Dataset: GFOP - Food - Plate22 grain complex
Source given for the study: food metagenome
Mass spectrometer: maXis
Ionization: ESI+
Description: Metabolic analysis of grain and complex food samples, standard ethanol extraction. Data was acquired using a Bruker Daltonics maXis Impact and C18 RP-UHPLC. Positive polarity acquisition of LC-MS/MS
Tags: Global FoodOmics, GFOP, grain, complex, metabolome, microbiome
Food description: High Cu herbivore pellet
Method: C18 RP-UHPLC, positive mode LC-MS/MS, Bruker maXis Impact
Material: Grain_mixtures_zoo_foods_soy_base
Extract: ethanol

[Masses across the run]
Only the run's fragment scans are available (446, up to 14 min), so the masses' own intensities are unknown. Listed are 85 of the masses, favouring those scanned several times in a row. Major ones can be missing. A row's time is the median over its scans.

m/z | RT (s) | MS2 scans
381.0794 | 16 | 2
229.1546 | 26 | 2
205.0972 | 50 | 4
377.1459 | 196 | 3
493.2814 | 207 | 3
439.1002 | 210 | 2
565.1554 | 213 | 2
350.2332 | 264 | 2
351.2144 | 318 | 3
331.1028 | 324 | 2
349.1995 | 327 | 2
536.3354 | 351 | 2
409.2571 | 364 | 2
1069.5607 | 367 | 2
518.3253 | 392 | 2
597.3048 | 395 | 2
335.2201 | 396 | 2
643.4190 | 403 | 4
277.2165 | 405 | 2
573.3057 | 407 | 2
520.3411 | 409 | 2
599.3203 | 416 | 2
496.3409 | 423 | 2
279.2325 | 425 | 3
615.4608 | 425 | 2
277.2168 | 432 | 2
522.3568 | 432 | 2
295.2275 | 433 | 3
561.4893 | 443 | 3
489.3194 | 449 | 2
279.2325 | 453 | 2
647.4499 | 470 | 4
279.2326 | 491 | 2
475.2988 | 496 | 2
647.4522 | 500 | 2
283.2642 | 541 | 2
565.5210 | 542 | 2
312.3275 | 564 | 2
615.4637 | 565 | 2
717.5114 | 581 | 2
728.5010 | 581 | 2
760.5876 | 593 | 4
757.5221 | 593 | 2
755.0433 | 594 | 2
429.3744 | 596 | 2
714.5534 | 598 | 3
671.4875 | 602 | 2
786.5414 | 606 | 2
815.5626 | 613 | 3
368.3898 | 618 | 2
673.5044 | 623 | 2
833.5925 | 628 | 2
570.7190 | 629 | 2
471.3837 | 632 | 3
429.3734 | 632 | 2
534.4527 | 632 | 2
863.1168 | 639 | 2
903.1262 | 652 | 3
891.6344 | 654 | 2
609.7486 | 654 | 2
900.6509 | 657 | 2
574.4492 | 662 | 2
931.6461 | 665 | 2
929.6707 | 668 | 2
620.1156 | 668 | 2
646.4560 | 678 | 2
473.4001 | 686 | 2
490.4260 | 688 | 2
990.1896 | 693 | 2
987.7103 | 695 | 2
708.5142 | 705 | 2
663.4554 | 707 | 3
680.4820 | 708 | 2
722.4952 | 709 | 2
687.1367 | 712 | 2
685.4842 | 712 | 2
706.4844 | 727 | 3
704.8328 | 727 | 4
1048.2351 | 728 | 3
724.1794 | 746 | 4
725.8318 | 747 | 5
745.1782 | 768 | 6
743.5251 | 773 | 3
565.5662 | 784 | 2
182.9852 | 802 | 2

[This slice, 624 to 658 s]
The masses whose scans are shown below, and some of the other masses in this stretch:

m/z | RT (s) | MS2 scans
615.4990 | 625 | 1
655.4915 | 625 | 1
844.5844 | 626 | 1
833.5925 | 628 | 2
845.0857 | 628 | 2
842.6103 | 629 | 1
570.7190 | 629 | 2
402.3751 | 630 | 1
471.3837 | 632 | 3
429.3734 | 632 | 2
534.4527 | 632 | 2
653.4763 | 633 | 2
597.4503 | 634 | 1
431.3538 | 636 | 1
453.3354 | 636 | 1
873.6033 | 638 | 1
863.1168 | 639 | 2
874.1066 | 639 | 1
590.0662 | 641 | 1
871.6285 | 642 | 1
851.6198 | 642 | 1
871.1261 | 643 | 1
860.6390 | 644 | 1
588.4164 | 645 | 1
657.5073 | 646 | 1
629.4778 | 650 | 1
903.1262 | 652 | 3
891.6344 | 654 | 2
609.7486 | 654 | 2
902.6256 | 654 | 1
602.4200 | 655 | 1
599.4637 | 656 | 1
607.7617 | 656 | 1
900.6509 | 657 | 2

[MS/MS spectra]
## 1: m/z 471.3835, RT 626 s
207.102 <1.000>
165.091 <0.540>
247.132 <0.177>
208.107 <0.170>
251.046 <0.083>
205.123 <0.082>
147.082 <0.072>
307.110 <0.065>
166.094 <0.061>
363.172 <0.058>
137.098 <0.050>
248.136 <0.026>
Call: Likely formula C31H50O3 ([M+H]+, ion C31H51O3+).
Ranked candidates for C31H50O3 [M+H]+: CCCCCCCCCCCCCC=CCC1(C)CCc2c(C)c(OC(C)=O)c(C)c(C)c2O1 0.10 | CC(=O)Oc1c(C)c(C)c2c(c1C)CCC(C)(C=CCC(C)CCCC(C)CCCC(C)C)O2 (in silico) 0.08 | something else 0.82

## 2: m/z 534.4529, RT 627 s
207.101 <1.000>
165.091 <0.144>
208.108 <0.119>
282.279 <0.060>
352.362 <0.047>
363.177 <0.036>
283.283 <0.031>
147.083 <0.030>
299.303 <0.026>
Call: Tentative composition C33H60NO4+.

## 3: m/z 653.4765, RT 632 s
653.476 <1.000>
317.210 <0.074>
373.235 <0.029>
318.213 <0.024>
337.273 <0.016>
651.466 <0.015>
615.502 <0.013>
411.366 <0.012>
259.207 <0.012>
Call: Tentative composition C39H66NaO6+.

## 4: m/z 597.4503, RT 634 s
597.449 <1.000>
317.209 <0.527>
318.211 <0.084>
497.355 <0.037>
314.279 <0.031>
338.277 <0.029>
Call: Tentative composition C36H62NaO5+. A better scan would help confirm this.

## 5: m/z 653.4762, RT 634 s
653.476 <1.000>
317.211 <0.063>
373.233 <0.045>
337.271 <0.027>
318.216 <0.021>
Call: Tentative composition C39H66NaO6+.

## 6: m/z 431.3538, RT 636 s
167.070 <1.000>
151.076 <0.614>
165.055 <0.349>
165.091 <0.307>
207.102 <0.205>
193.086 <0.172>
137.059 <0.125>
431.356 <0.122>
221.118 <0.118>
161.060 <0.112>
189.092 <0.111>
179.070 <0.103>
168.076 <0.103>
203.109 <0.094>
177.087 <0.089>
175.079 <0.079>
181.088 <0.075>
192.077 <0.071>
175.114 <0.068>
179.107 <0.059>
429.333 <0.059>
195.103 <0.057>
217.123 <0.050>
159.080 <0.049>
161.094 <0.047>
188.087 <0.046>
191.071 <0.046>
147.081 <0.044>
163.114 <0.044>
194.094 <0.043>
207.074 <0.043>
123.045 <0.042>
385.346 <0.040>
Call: Likely formula C28H46O3 ([M+H]+, ion C28H47O3+).
Ranked candidates for C28H46O3 [M+H]+: CC1=C(C)C2=C(CCC(C)(CCCC(C)CCCC(C)CCCC(C)C)O2)C(=O)C1=O 0.11 | CC(=CCC1=C(O)C(C)=C(C)C(=O)C1=O)CCCC(C)CCCC(C)CCCC(C)C 0.06 | Cc1c(O)cc2c(c1C)OC(C)(CCCC(C)CCCC(C)CCCC(C)C)CC2=O 0.05 | Cc1c(O)cc2c(c1C=O)OC(C)(CCCC(C)CCCC(C)CCCC(C)C)CC2 0.03 | something else 0.75

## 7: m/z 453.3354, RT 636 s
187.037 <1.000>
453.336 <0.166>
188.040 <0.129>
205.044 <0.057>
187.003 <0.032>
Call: Appears at about the same time as scan 6, and together they fit one molecule, C28H46O3, as [M+H]+ there and [M+Na]+ here. That would make the ion C28H46NaO3+.
Ranked candidates for C28H46O3 [M+Na]+: Cc1c(O)cc2c(c1C=O)OC(C)(CCCC(C)CCCC(C)CCCC(C)C)CC2 0.11 | Cc1cc(O)c(C=O)c2c1OC(C)(CCCC(C)CCCC(C)CCCC(C)C)CC2 0.10 | CC(=O)c1c(O)ccc2c1OC(C)(CCCC(C)CCCC(C)CCCC(C)C)CC2 0.06 | CC(=O)c1cc2c(cc1O)OC(C)(CCCC(C)CCCC(C)CCCC(C)C)CC2 0.04 | something else 0.69

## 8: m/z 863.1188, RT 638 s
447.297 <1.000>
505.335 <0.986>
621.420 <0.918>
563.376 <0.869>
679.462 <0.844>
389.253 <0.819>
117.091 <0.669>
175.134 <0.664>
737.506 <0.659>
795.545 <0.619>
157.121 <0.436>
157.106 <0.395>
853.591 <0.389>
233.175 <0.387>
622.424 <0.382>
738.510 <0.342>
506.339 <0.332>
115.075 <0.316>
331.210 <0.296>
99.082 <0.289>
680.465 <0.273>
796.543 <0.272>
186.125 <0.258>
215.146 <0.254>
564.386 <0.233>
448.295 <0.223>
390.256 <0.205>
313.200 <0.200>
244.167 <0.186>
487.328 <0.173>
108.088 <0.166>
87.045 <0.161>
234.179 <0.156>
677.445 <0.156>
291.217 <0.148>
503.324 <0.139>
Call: Low-mass fragments fit 87.045 C4H7O2+.

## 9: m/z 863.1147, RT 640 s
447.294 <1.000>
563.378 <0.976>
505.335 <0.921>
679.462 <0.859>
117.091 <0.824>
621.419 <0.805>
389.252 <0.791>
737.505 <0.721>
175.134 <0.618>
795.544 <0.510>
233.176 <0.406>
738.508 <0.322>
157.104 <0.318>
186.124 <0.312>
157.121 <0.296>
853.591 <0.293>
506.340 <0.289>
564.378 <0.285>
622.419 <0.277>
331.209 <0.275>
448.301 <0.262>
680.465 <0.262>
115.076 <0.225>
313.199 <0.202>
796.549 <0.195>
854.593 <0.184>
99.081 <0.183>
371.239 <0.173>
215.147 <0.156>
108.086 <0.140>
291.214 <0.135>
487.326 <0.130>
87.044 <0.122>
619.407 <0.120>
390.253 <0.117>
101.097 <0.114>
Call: Low-mass fragments fit 115.076 C6H11O2+, 101.097 C6H13O+, 99.081 C6H11O+, 87.044 C4H7O2+.

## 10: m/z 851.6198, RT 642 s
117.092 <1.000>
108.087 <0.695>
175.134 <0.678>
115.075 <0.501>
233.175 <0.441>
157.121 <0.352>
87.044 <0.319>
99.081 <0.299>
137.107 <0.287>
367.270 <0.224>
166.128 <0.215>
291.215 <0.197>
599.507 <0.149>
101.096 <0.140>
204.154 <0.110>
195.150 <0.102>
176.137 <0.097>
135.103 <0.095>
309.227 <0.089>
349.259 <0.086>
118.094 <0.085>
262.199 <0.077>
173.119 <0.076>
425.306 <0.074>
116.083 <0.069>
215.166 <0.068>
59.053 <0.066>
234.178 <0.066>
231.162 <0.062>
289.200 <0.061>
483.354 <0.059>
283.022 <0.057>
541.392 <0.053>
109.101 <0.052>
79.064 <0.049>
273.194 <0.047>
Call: Low-mass fragments fit 135.103 C6H15O3+, 117.092 C6H13O2+, 109.101 C8H13+, 87.044 C4H7O2+.

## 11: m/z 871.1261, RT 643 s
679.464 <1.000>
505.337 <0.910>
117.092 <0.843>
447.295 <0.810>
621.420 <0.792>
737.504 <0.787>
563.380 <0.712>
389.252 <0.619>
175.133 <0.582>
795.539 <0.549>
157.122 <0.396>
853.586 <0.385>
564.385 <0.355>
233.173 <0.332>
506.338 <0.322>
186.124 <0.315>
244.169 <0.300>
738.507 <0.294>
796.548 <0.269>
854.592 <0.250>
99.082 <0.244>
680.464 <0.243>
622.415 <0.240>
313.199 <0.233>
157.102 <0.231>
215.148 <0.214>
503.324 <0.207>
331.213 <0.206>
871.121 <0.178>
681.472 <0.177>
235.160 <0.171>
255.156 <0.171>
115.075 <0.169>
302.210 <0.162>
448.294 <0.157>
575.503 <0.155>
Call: Low-mass fragments fit 117.092 C6H13O2+, 99.082 C6H11O+.

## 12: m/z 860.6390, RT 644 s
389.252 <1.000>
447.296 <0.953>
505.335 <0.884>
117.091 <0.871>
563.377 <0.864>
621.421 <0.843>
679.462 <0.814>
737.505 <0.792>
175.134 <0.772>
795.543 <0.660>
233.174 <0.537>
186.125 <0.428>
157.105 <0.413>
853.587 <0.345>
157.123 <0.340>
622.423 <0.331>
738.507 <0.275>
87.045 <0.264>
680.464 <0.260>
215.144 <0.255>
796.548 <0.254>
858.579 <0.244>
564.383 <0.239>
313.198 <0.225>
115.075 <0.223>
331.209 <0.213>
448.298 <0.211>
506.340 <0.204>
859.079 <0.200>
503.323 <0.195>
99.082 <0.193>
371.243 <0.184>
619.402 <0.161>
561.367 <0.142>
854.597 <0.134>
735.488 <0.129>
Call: Low-mass fragments fit 87.045 C4H7O2+.

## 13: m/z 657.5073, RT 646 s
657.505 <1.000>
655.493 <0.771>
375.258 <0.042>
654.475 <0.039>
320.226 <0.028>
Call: Tentative composition C39H70NaO6+.

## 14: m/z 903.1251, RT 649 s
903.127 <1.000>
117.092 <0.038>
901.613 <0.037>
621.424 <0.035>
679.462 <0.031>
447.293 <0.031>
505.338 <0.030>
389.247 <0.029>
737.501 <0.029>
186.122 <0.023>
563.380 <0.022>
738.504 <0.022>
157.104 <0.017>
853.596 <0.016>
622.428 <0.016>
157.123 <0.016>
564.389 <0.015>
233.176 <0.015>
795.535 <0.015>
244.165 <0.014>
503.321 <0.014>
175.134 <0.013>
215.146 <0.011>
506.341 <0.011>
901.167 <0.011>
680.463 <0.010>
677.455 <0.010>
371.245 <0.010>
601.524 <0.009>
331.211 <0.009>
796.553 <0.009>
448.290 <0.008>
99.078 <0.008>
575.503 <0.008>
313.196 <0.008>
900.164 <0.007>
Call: Low-mass fragments fit 157.123 C9H17O2+, 117.092 C6H13O2+.

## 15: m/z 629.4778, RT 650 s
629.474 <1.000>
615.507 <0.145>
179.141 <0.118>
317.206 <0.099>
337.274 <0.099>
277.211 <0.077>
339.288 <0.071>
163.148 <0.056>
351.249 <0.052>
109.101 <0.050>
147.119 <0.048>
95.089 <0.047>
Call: Tentative composition C37H66NaO6+.

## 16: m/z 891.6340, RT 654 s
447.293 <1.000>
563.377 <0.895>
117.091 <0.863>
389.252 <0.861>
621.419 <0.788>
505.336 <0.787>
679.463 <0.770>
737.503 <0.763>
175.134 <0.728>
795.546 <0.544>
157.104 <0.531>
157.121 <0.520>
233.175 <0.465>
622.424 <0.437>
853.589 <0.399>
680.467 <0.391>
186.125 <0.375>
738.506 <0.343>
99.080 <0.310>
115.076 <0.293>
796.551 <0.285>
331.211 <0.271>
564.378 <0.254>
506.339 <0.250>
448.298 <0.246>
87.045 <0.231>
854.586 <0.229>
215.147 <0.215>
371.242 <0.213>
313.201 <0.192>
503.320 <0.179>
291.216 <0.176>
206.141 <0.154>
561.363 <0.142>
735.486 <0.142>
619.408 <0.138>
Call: Low-mass fragments fit 115.076 C6H11O2+, 87.045 C4H7O2+.

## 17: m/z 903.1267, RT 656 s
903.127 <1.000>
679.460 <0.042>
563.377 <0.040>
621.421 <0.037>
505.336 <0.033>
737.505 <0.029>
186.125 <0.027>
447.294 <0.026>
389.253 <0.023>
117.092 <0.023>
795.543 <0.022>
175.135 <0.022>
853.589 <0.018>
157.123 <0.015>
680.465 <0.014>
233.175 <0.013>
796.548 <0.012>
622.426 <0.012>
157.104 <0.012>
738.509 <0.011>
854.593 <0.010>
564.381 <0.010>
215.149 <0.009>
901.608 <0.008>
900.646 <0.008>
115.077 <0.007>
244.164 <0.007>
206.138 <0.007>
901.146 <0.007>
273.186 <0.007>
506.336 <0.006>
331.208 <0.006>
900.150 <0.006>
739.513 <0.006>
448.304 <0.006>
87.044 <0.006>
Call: Low-mass fragments fit 117.092 C6H13O2+, 87.044 C4H7O2+.

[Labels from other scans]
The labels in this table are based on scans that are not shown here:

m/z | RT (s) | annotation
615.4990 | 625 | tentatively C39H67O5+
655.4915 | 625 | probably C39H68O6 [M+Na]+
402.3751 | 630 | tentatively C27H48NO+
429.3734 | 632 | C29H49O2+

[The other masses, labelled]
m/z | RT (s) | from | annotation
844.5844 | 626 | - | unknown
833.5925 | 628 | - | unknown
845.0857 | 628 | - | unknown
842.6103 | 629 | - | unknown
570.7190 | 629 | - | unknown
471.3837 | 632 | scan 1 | probably C31H50O3 [M+H]+
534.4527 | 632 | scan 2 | tentatively C33H60NO4+
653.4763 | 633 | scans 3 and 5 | tentatively C39H66NaO6+
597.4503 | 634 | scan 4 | tentatively C36H62NaO5+
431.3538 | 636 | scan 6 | probably C28H46O3 [M+H]+
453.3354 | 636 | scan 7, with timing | probably [M+Na]+ of the molecule that gives 431.3538 (C28H46O3)
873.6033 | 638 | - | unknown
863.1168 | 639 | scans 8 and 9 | unknown
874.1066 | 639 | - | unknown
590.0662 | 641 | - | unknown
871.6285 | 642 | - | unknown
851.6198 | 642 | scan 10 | unknown
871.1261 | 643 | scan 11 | unknown
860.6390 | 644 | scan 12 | unknown
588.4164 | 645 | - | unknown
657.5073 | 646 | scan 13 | tentatively C39H70NaO6+
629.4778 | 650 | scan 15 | tentatively C37H66NaO6+
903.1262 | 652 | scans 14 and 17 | unknown
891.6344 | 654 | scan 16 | unknown
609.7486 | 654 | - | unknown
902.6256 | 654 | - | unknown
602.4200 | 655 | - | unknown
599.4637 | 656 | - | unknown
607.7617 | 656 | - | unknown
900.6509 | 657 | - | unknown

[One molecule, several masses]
- At 636 s, 2 masses probably come from one molecule, C28H46O3: 431.3538 [M+H]+ and 453.3354 [M+Na]+.